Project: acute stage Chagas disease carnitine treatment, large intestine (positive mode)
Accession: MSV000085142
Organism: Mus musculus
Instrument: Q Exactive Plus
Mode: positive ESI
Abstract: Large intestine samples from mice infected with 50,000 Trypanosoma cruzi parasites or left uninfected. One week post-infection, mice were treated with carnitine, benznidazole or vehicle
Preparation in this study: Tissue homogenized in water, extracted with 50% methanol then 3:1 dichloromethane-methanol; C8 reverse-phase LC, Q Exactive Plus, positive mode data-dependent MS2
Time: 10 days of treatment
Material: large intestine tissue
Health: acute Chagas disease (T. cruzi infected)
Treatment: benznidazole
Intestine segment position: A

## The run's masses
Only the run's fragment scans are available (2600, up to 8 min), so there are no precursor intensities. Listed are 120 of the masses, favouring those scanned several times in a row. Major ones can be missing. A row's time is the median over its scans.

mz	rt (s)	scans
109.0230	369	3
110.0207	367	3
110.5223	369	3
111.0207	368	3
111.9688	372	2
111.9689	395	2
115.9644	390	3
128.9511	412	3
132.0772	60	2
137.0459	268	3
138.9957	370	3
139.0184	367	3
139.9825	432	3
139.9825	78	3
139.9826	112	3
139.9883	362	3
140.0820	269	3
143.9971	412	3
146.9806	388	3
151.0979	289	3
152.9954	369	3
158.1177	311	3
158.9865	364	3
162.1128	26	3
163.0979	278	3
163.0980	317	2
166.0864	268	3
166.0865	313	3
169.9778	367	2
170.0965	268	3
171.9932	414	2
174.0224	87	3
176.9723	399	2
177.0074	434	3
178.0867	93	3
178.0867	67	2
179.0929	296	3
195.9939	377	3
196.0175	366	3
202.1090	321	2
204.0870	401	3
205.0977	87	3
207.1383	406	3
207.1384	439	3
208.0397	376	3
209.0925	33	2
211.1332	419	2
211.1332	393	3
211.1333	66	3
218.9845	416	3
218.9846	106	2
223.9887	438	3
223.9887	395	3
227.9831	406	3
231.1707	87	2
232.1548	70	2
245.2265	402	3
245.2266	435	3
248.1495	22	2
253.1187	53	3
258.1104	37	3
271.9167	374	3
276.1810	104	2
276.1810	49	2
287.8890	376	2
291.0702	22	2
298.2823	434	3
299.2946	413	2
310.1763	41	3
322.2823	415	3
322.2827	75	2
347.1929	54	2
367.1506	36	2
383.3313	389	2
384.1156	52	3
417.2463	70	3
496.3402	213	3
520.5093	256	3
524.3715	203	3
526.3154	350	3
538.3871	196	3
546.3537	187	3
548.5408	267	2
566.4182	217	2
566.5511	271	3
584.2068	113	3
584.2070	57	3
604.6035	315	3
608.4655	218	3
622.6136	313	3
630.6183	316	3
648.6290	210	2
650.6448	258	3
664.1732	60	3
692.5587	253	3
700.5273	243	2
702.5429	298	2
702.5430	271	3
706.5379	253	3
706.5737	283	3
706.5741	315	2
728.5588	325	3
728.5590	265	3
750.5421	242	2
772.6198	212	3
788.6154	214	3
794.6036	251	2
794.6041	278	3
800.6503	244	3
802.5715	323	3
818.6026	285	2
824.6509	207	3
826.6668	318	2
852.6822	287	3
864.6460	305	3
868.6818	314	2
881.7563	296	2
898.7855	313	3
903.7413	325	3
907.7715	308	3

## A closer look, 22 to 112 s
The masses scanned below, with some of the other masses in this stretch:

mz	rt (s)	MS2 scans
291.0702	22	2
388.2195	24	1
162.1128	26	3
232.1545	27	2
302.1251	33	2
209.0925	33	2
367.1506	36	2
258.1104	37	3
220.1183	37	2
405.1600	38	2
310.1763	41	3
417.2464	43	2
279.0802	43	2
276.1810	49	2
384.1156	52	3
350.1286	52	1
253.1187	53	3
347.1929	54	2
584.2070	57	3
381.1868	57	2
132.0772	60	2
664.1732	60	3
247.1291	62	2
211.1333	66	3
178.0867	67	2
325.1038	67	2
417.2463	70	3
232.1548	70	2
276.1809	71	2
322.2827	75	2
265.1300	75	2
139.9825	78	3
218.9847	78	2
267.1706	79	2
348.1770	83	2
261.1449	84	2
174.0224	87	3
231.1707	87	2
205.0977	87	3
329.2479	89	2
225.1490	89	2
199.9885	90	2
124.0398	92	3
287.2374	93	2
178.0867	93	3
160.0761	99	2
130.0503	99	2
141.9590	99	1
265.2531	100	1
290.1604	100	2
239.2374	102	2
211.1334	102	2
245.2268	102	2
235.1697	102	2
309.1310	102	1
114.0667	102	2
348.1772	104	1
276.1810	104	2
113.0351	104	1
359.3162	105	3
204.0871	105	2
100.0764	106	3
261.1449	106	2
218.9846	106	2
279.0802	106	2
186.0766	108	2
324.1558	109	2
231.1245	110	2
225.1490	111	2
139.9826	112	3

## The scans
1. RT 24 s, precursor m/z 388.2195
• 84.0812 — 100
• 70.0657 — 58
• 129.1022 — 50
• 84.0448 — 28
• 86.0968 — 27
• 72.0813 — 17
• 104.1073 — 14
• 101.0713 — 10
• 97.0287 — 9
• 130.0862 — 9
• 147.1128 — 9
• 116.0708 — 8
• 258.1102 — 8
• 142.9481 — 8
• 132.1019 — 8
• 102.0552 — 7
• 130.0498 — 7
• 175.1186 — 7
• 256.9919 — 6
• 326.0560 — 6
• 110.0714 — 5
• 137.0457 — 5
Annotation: Low-mass fragments fit 147.1128 C6H15N2O2+, 130.0498 C5H8NO3+, 116.0708 C5H10NO2+, 104.1073 C5H14NO+, 102.0552 C4H8NO2+, 101.0713 C4H9N2O+, 86.0968 C5H12N+, 84.0812 C5H10N+, 84.0448 C4H6NO+, 72.0813 C4H10N+, 70.0657 C4H8N+. Commonly read as 86.0968 (leucine or isoleucine immonium), 84.0812 (lysine or pipecolate immonium), 84.0448 (glutamate or glutamine fragment), though other structures fit. Formula: undetermined. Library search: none.

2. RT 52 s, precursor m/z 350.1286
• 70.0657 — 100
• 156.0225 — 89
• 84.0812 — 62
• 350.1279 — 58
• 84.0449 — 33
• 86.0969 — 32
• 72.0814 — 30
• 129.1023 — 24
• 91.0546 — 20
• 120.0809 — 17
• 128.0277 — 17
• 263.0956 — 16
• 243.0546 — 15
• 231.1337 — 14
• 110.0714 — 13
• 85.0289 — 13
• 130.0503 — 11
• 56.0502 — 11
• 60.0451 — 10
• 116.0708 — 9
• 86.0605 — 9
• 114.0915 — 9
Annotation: Low-mass fragments fit 130.0503 C5H8NO3+, 120.0809 C8H10N+, 116.0708 C5H10NO2+, 110.0714 C5H8N3+, 91.0546 C7H7+, 86.0969 C5H12N+, 86.0605 C4H8NO+, 85.0289 C4H5O2+, 84.0812 C5H10N+, 84.0449 C4H6NO+, 72.0814 C4H10N+, 70.0657 C4H8N+, 60.0451 C2H6NO+, 56.0502 C3H6N+. Commonly read as 120.0809 (phenylalanine immonium), 91.0546 (benzyl or tropylium), 86.0969 (leucine or isoleucine immonium), though other structures fit. Formula candidates: C15H20N5O3S+ 0.34. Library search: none.

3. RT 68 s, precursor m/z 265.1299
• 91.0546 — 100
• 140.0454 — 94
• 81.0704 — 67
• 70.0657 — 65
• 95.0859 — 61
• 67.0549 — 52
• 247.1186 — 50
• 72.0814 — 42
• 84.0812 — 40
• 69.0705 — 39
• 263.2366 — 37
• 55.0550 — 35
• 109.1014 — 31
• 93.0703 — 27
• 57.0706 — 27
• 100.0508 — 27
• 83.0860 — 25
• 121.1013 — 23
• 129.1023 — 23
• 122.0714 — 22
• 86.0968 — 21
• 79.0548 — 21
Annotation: C12H17N4O3+ fits the precursor's mass; [M+H]+ of C12H16N4O3. Structure not assigned.
Peak formulas, by exact mass:
- 55.0550 = C4H7+
- 57.0706 = C4H9+
- 67.0549 = C5H7+
- 69.0705 = C5H9+
- 70.0657 = C4H8N+
- 72.0814 = C4H10N+
- 79.0548 = C6H7+
- 81.0704 = C6H9+
- 83.0860 = C6H11+
- 84.0812 = C5H10N+
- 86.0968 = C5H12N+
- 91.0546 = C7H7+
- 93.0703 = C7H9+
- 95.0859 = C7H11+
- 100.0508 = C3H6N3O+
- 109.1014 = C8H13+
- 121.1013 = C9H13+
- 122.0714 = C6H8N3+
- 129.1023 = C6H13N2O+
- 140.0454 = C5H6N3O2+
- 247.1186 = C12H15N4O2+ (loss of H2O)

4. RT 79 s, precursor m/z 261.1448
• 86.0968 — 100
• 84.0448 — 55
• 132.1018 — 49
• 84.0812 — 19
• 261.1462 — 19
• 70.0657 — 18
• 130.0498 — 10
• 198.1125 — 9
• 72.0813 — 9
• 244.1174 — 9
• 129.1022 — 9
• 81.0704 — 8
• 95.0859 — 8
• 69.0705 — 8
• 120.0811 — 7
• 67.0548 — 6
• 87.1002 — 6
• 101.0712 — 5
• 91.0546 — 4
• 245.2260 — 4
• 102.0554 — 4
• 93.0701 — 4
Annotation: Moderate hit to gamma-Glutamylleucine, CC(C)CC(N=C(O)CCC(N)C(=O)O)C(=O)O; C11H20N2O5 as [M+H]+. The formula is firmer than the structure. (Carboxylic acids and derivatives).
Peak formulas, by exact mass:
- 84.0448 = C4H6NO+
- 86.0968 = C5H12N+
- 102.0554 = C4H8NO2+
- 130.0498 = C5H8NO3+
- 132.1018 = C6H14NO2+
- 198.1125 = C10H16NO3+ (loss of CH5NO2)
- 244.1174 = C11H18NO5+ (loss of NH3)
- 261.1462 = C11H21N2O5+ (precursor)

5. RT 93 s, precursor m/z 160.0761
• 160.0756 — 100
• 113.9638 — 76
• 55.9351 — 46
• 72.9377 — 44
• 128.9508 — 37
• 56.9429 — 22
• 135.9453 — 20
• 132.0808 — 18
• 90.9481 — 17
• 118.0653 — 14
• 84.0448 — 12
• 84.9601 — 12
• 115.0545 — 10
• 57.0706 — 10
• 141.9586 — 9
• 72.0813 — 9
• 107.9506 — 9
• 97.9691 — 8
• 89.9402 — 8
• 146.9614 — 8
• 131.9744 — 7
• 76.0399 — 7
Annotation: The ion is C10H10NO+. This ion alone may not settle the call. Some main peaks are unassigned, so the spectrum may be mixed.

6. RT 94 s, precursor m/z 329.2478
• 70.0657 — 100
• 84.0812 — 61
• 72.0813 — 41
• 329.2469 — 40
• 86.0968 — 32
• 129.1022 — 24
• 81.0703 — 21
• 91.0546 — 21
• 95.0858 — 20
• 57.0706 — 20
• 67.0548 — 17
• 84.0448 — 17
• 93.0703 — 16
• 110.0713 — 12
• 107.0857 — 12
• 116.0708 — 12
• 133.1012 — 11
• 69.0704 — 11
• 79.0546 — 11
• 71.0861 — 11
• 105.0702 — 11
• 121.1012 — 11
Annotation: Low-mass fragments fit 133.1012 C10H13+, 121.1012 C9H13+, 116.0708 C5H10NO2+, 110.0713 C5H8N3+, 107.0857 C8H11+, 105.0702 C8H9+, 95.0858 C7H11+, 93.0703 C7H9+, 91.0546 C7H7+, 86.0968 C5H12N+, 84.0812 C5H10N+, 84.0448 C4H6NO+, 81.0703 C6H9+, 79.0546 C6H7+, 72.0813 C4H10N+, 71.0861 C5H11+, 70.0657 C4H8N+, 69.0704 C5H9+, 67.0548 C5H7+, 57.0706 C4H9+. Commonly read as 91.0546 (benzyl or tropylium), 86.0968 (leucine or isoleucine immonium), 84.0812 (lysine or pipecolate immonium), though other structures fit. Formula: undetermined. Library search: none.

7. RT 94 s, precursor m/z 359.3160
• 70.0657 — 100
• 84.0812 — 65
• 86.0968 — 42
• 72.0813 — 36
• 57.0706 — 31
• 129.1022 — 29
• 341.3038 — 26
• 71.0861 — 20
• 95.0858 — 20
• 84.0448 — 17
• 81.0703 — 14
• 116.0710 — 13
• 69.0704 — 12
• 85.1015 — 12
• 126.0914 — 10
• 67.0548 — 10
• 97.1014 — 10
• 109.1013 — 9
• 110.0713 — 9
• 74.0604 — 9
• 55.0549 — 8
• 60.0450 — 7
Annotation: Low-mass fragments fit 116.0710 C5H10NO2+, 110.0713 C5H8N3+, 109.1013 C8H13+, 97.1014 C7H13+, 95.0858 C7H11+, 86.0968 C5H12N+, 85.1015 C6H13+, 84.0812 C5H10N+, 84.0448 C4H6NO+, 81.0703 C6H9+, 74.0604 C3H8NO+, 72.0813 C4H10N+, 71.0861 C5H11+, 70.0657 C4H8N+, 69.0704 C5H9+, 67.0548 C5H7+, 60.0450 C2H6NO+, 57.0706 C4H9+, 55.0549 C4H7+. Commonly read as 86.0968 (leucine or isoleucine immonium), 84.0812 (lysine or pipecolate immonium), 84.0448 (glutamate or glutamine fragment), though other structures fit. Formula: undetermined. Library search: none.

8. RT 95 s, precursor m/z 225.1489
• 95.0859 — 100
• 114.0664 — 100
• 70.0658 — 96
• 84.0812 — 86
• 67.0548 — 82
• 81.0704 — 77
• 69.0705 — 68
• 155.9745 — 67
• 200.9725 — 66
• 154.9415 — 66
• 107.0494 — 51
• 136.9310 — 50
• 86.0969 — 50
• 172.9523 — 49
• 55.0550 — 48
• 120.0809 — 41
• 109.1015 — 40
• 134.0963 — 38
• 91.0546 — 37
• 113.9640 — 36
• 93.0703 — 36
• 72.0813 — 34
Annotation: Low-mass fragments fit 109.1015 C8H13+, 95.0859 C7H11+, 93.0703 C7H9+, 91.0546 C7H7+, 86.0969 C5H12N+, 81.0704 C6H9+, 72.0813 C4H10N+, 69.0705 C5H9+, 67.0548 C5H7+, 55.0550 C4H7+. Commonly read as 91.0546 (benzyl or tropylium), 86.0969 (leucine or isoleucine immonium), though other structures fit. Formula: undetermined. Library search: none.

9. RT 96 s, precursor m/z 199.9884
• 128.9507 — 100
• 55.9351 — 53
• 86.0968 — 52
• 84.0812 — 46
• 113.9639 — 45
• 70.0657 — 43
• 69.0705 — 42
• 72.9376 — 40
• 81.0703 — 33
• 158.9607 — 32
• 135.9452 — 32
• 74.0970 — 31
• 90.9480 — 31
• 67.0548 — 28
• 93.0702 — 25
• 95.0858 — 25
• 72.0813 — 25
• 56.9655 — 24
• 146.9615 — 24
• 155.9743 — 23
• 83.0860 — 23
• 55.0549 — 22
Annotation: Likely inorganic or metal-containing ion.

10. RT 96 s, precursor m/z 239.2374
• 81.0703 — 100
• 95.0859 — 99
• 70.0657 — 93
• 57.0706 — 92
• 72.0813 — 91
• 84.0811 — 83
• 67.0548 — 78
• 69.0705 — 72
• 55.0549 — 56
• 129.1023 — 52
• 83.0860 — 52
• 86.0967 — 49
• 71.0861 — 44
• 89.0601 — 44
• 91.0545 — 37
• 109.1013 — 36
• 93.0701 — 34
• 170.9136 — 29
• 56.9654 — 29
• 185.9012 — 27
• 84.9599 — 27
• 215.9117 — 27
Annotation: Low-mass fragments fit 109.1013 C8H13+, 95.0859 C7H11+, 83.0860 C6H11+, 81.0703 C6H9+, 71.0861 C5H11+, 69.0705 C5H9+, 67.0548 C5H7+, 57.0706 C4H9+, 55.0549 C4H7+. Formula: undetermined. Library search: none.

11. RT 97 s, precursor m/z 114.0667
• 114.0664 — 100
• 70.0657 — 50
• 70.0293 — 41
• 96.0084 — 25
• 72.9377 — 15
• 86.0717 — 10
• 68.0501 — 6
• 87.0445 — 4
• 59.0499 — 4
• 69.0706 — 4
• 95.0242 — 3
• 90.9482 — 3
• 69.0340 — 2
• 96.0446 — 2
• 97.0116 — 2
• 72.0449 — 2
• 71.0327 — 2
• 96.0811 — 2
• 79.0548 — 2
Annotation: Tentative composition C4H8N3O+.

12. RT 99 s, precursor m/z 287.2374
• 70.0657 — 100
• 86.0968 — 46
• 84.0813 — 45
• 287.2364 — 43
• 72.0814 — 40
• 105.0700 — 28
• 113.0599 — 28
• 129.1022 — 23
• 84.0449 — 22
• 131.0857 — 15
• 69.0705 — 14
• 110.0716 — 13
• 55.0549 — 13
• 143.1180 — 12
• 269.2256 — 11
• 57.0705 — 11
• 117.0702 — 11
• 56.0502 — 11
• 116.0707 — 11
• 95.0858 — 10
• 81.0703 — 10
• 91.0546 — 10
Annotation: Low-mass fragments fit 131.0857 C10H11+, 117.0702 C9H9+, 105.0700 C8H9+, 95.0858 C7H11+, 91.0546 C7H7+, 86.0968 C5H12N+, 84.0813 C5H10N+, 84.0449 C4H6NO+, 81.0703 C6H9+, 72.0814 C4H10N+, 70.0657 C4H8N+, 69.0705 C5H9+, 57.0705 C4H9+, 56.0502 C3H6N+, 55.0549 C4H7+. Commonly read as 86.0968 (leucine or isoleucine immonium), 84.0813 (lysine or pipecolate immonium), 84.0449 (glutamate or glutamine fragment), though other structures fit. Formula: undetermined. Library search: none.

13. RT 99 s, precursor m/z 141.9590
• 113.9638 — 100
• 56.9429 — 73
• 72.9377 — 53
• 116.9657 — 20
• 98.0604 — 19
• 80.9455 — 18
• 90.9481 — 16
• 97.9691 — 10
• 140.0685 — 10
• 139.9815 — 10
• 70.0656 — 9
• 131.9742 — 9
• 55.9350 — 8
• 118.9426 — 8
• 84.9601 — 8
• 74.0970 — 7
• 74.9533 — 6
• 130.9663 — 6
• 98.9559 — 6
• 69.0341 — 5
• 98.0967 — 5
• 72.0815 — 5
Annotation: Likely iron adduct ion: FeC3H4NO2+.

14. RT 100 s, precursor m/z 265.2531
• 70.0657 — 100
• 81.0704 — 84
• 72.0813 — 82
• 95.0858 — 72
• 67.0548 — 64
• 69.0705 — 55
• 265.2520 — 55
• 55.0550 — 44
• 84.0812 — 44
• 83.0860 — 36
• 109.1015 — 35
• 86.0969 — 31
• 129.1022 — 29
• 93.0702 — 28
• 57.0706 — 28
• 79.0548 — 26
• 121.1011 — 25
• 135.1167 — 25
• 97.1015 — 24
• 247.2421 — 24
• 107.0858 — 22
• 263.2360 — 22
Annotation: Losses from the precursor: H2O to 247.2421. Low-mass fragments fit 135.1167 C10H15+, 121.1011 C9H13+, 109.1015 C8H13+, 107.0858 C8H11+, 97.1015 C7H13+, 95.0858 C7H11+, 93.0702 C7H9+, 83.0860 C6H11+, 81.0704 C6H9+, 79.0548 C6H7+, 69.0705 C5H9+, 67.0548 C5H7+, 57.0706 C4H9+, 55.0550 C4H7+. Formula: undetermined. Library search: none.

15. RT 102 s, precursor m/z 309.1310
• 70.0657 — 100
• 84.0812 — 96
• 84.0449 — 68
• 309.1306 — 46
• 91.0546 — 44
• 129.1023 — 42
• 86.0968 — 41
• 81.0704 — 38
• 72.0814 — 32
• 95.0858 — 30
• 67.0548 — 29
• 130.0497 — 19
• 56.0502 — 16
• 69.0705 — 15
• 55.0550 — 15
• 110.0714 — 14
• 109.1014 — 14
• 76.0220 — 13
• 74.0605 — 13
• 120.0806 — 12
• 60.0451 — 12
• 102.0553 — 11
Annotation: Tentative composition C12H17N6O4+. This ion alone may not settle the call.
Peak formulas, by exact mass:
- 55.0550 = C4H7+
- 56.0502 = C3H6N+
- 60.0451 = C2H6NO+
- 67.0548 = C5H7+
- 69.0705 = C5H9+
- 70.0657 = C4H8N+
- 72.0814 = C4H10N+
- 74.0605 = C3H8NO+
- 81.0704 = C6H9+
- 84.0449 = C4H6NO+
- 84.0812 = C5H10N+
- 86.0968 = C5H12N+
- 91.0546 = C7H7+
- 95.0858 = C7H11+
- 102.0553 = C4H8NO2+
- 109.1014 = C8H13+
- 110.0714 = C5H8N3+
- 120.0806 = C8H10N+
- 129.1023 = C6H13N2O+
- 130.0497 = C5H8NO3+
- 309.1306 = C12H17N6O4+ (precursor)

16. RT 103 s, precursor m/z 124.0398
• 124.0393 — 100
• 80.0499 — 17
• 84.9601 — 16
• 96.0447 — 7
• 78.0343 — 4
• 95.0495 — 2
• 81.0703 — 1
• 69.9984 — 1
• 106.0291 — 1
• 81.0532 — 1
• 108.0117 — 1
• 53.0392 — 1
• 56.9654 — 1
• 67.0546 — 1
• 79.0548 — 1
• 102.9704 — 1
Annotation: [M+H]+ of C6H5NO2; probably nicotinic acid, O=C(O)c1cccnc1 or a near isomer. Likely class: Pyridines and derivatives.
Peak formulas, by exact mass:
- 78.0343 = C5H4N+ (loss of CH2O2)
- 80.0499 = C5H6N+ (loss of CO2)
- 96.0447 = C5H6NO+ (loss of CO)
- 106.0291 = C6H4NO+ (loss of H2O)
- 124.0393 = C6H6NO2+ (precursor)
Possible structures for C6H5NO2 [M+H]+ (probability):
- nicotinic acid, O=C(O)c1cccnc1, p=0.46
- none of these, p=0.54

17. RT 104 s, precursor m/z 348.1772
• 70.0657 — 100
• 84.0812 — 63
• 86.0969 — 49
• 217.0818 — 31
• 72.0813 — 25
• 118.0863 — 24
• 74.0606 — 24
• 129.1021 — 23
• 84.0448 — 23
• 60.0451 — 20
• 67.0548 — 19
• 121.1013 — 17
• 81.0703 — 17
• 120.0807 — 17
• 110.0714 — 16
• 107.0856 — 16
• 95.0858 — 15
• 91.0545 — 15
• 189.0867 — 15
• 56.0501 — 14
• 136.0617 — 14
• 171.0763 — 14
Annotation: Likely formula C14H25N3O7 ([M+H]+, ion C14H26N3O7+).
Peak formulas, by exact mass:
- 56.0501 = C3H6N+
- 60.0451 = C2H6NO+
- 67.0548 = C5H7+
- 70.0657 = C4H8N+
- 72.0813 = C4H10N+
- 74.0606 = C3H8NO+
- 81.0703 = C6H9+
- 84.0448 = C4H6NO+
- 84.0812 = C5H10N+
- 86.0969 = C5H12N+
- 91.0545 = C7H7+
- 95.0858 = C7H11+
- 107.0856 = C8H11+
- 110.0714 = C5H8N3+
- 118.0863 = C5H12NO2+
- 120.0807 = C8H10N+
- 121.1013 = C9H13+
- 129.1021 = C6H13N2O+
- 136.0617 = C4H10NO4+
- 171.0763 = C7H11N2O3+
- 189.0867 = C7H13N2O4+
- 217.0818 = C8H13N2O5+
Possible structures for C14H25N3O7 [M+H]+ (probability):
- Thr-Asp-Leu, CC(C)CC(NC(=O)C(CC(=O)O)NC(=O)C(N)C(C)O)C(=O)O, p=0.08
- Thr-Asp-Ile, CCC(C)C(NC(=O)C(CC(=O)O)NC(=O)C(N)C(C)O)C(=O)O, p=0.05
- Ser-Glu-Leu, CC(C)CC(NC(=O)C(CCC(=O)O)NC(=O)C(N)CO)C(=O)O, p=0.05
- none of these, p=0.82

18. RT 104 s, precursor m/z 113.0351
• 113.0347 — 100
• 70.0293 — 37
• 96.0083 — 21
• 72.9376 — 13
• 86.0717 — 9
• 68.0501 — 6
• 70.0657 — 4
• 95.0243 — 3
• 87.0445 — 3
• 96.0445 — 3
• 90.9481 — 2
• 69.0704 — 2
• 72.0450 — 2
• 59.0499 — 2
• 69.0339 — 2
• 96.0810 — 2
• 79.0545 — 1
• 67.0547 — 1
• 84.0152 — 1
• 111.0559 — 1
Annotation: Tentatively Uracil, O=c1cc[nH]c(=O)[nH]1 or a related isomer (C4H4N2O2, [M+H]+). Likely class: Diazines.
Peak formulas, by exact mass:
- 70.0293 = C3H4NO+ (loss of HNCO)
- 95.0243 = C4H3N2O+ (loss of H2O)
- 96.0083 = C4H2NO2+ (loss of NH3)
- 113.0347 = C4H5N2O2+ (precursor)
Possible structures for C4H4N2O2 [M+H]+ (probability):
- Uracil, O=c1cc[nH]c(=O)[nH]1, p=0.41
- none of these, p=0.59

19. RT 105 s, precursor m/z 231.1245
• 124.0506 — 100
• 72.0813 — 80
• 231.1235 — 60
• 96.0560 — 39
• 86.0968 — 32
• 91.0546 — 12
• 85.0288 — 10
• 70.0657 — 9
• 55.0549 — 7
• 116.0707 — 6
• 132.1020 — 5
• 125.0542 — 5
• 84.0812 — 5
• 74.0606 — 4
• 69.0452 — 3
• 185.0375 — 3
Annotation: Low-mass fragments fit 124.0506 C5H6N3O+, 86.0968 C5H12N+, 85.0288 C4H5O2+, 72.0813 C4H10N+, 70.0657 C4H8N+, 55.0549 C4H7+. Commonly read as 86.0968 (leucine or isoleucine immonium), though other structures fit. Formula candidates: C12H15N4O+ 0.38. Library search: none.

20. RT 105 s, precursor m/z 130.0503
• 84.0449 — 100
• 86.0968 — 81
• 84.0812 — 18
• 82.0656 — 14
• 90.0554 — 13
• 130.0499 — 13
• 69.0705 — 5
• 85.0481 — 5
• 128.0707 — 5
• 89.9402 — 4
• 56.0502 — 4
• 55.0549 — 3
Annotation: [M+H]+ of C5H7NO3; probably Pyroglutamic acid, O=C1CCC(C(=O)O)N1 or a near isomer. Likely class: Carboxylic acids and derivatives.
Peak formulas, by exact mass:
- 56.0502 = C3H6N+ (loss of C2H2O3)
- 84.0449 = C4H6NO+ (loss of CH2O2)
- 130.0499 = C5H8NO3+ (precursor)
Possible structures for C5H7NO3 [M+H]+ (probability):
- Pyroglutamic acid, O=C1CCC(C(=O)O)N1, p=0.39
- 4-hydroxy-2,3-dihydro-1H-pyrrole-2-carboxylic acid, O=C(O)C1CC(O)=CN1, p=0.03
- none of these, p=0.58

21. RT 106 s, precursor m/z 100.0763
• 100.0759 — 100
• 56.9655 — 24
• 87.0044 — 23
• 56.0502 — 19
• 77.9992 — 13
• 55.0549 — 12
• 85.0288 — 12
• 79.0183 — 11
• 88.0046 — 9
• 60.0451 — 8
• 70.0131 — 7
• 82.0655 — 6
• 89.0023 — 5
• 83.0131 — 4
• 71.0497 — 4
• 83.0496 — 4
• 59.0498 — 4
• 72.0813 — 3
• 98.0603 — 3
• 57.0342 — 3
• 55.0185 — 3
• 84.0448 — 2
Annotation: Likely formula C5H9NO ([M+H]+, ion C5H10NO+).

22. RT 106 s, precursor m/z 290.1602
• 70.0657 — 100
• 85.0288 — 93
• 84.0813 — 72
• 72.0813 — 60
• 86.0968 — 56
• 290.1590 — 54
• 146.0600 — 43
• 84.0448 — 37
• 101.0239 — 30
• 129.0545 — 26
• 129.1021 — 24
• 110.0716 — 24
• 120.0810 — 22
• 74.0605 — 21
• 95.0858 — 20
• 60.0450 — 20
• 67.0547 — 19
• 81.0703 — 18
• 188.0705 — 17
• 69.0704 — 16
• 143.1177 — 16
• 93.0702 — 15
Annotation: acylcarnitine; CAR 6:1;O2; C13H23NO6; [M+H]+.
Peak formulas, by exact mass:
- 60.0450 = C2H6NO+
- 67.0547 = C5H7+
- 69.0704 = C5H9+
- 70.0657 = C4H8N+
- 72.0813 = C4H10N+
- 74.0605 = C3H8NO+
- 81.0703 = C6H9+
- 84.0448 = C4H6NO+
- 84.0813 = C5H10N+
- 85.0288 = C4H5O2+
- 86.0968 = C5H12N+
- 93.0702 = C7H9+
- 95.0858 = C7H11+
- 101.0239 = C4H5O3+
- 120.0810 = C8H10N+
- 129.0545 = C6H9O3+
- 146.0600 = C9H8NO+
- 188.0705 = C11H10NO2+
- 290.1590 = C13H24NO6+ (precursor)

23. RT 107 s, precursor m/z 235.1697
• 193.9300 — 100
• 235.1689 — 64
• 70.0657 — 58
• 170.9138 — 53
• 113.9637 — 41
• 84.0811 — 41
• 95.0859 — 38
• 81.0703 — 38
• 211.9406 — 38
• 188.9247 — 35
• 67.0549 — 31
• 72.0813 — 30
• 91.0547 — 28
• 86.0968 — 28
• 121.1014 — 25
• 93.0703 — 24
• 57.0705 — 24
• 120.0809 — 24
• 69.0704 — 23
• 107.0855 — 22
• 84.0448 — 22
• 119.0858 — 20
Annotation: Low-mass fragments fit 121.1014 C9H13+, 119.0858 C9H11+, 107.0855 C8H11+, 95.0859 C7H11+, 93.0703 C7H9+, 91.0547 C7H7+, 86.0968 C5H12N+, 84.0811 C5H10N+, 81.0703 C6H9+, 72.0813 C4H10N+, 70.0657 C4H8N+, 69.0704 C5H9+, 67.0549 C5H7+, 57.0705 C4H9+. Commonly read as 91.0547 (benzyl or tropylium), 86.0968 (leucine or isoleucine immonium), 84.0811 (lysine or pipecolate immonium), though other structures fit. Formula: undetermined. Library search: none.

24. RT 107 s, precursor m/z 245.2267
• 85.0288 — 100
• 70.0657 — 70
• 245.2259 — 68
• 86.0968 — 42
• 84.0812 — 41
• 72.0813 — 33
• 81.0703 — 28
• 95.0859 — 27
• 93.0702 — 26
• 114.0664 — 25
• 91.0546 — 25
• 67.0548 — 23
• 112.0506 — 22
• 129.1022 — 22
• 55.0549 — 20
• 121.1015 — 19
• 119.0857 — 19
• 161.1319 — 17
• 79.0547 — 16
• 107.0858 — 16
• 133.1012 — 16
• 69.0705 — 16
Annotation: Low-mass fragments fit 161.1319 C12H17+, 133.1012 C10H13+, 121.1015 C9H13+, 119.0857 C9H11+, 107.0858 C8H11+, 95.0859 C7H11+, 93.0702 C7H9+, 91.0546 C7H7+, 81.0703 C6H9+, 79.0547 C6H7+, 69.0705 C5H9+, 67.0548 C5H7+, 55.0549 C4H7+. Commonly read as 91.0546 (benzyl or tropylium), though other structures fit. Formula: undetermined. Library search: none.

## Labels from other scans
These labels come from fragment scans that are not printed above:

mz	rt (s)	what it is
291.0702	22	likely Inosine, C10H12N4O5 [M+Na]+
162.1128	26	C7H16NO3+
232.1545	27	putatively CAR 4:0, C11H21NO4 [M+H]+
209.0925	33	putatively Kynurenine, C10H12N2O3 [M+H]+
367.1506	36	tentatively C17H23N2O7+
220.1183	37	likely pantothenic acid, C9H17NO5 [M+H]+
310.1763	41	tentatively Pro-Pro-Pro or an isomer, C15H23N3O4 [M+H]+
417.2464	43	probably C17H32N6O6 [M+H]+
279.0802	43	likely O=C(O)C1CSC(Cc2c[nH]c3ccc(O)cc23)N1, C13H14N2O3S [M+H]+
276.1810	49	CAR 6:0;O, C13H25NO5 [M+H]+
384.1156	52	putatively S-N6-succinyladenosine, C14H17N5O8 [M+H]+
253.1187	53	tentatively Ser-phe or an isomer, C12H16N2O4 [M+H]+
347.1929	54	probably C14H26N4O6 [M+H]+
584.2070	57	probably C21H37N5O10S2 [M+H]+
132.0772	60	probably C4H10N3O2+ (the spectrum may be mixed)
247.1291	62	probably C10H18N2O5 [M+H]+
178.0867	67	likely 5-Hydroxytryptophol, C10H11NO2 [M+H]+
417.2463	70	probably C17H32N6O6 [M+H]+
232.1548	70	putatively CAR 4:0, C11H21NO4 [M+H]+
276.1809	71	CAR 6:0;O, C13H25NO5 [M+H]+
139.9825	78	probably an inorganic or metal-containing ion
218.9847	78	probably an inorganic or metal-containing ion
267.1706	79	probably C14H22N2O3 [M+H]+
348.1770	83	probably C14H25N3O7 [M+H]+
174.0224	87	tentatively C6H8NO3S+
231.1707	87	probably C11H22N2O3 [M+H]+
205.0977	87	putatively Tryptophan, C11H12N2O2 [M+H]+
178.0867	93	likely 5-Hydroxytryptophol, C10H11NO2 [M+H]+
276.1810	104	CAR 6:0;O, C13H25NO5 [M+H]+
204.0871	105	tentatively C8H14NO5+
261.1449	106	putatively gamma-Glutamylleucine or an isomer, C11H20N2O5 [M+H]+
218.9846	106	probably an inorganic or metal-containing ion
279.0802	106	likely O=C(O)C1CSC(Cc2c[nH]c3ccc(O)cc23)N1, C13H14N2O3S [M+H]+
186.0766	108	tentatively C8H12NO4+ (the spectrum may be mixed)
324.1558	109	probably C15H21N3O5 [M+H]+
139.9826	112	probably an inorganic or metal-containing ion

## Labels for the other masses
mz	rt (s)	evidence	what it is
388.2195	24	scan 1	not assigned
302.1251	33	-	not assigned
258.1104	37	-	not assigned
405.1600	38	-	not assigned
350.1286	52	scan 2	not assigned
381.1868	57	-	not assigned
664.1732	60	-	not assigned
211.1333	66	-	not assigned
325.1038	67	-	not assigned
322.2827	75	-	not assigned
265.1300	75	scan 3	probably C12H16N4O3 [M+H]+
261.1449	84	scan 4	tentatively gamma-Glutamylleucine or an isomer, C11H20N2O5 [M+H]+
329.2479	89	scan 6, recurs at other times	not assigned (perhaps background, or a peak's tail)
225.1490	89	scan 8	not assigned
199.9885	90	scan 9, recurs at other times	probably an inorganic or metal-containing ion (perhaps background, or a peak's tail)
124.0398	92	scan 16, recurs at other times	likely nicotinic acid or an isomer, C6H5NO2 [M+H]+ (perhaps background, or a peak's tail)
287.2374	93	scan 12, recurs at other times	not assigned (perhaps background, or a peak's tail)
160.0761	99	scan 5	probably C10H10NO+ (the spectrum may be mixed)
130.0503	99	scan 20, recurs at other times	likely Pyroglutamic acid or an isomer, C5H7NO3 [M+H]+ (perhaps background, or a peak's tail)
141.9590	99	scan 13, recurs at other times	probably an iron adduct ion (perhaps background, or a peak's tail)
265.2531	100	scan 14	not assigned
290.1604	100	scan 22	CAR 6:1;O2, C13H23NO6 [M+H]+
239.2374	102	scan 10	not assigned
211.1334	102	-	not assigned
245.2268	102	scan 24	not assigned
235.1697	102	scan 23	not assigned
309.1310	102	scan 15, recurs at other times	tentatively C12H17N6O4+ (perhaps background, or a peak's tail)
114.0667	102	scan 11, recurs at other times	tentatively C4H8N3O+ (perhaps background, or a peak's tail)
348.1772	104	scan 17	probably C14H25N3O7 [M+H]+
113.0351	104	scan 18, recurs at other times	tentatively Uracil or an isomer, C4H4N2O2 [M+H]+ (perhaps background, or a peak's tail)
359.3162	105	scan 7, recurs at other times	not assigned (perhaps background, or a peak's tail)
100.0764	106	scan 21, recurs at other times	probably C5H9NO [M+H]+ (perhaps background, or a peak's tail)
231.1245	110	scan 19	not assigned
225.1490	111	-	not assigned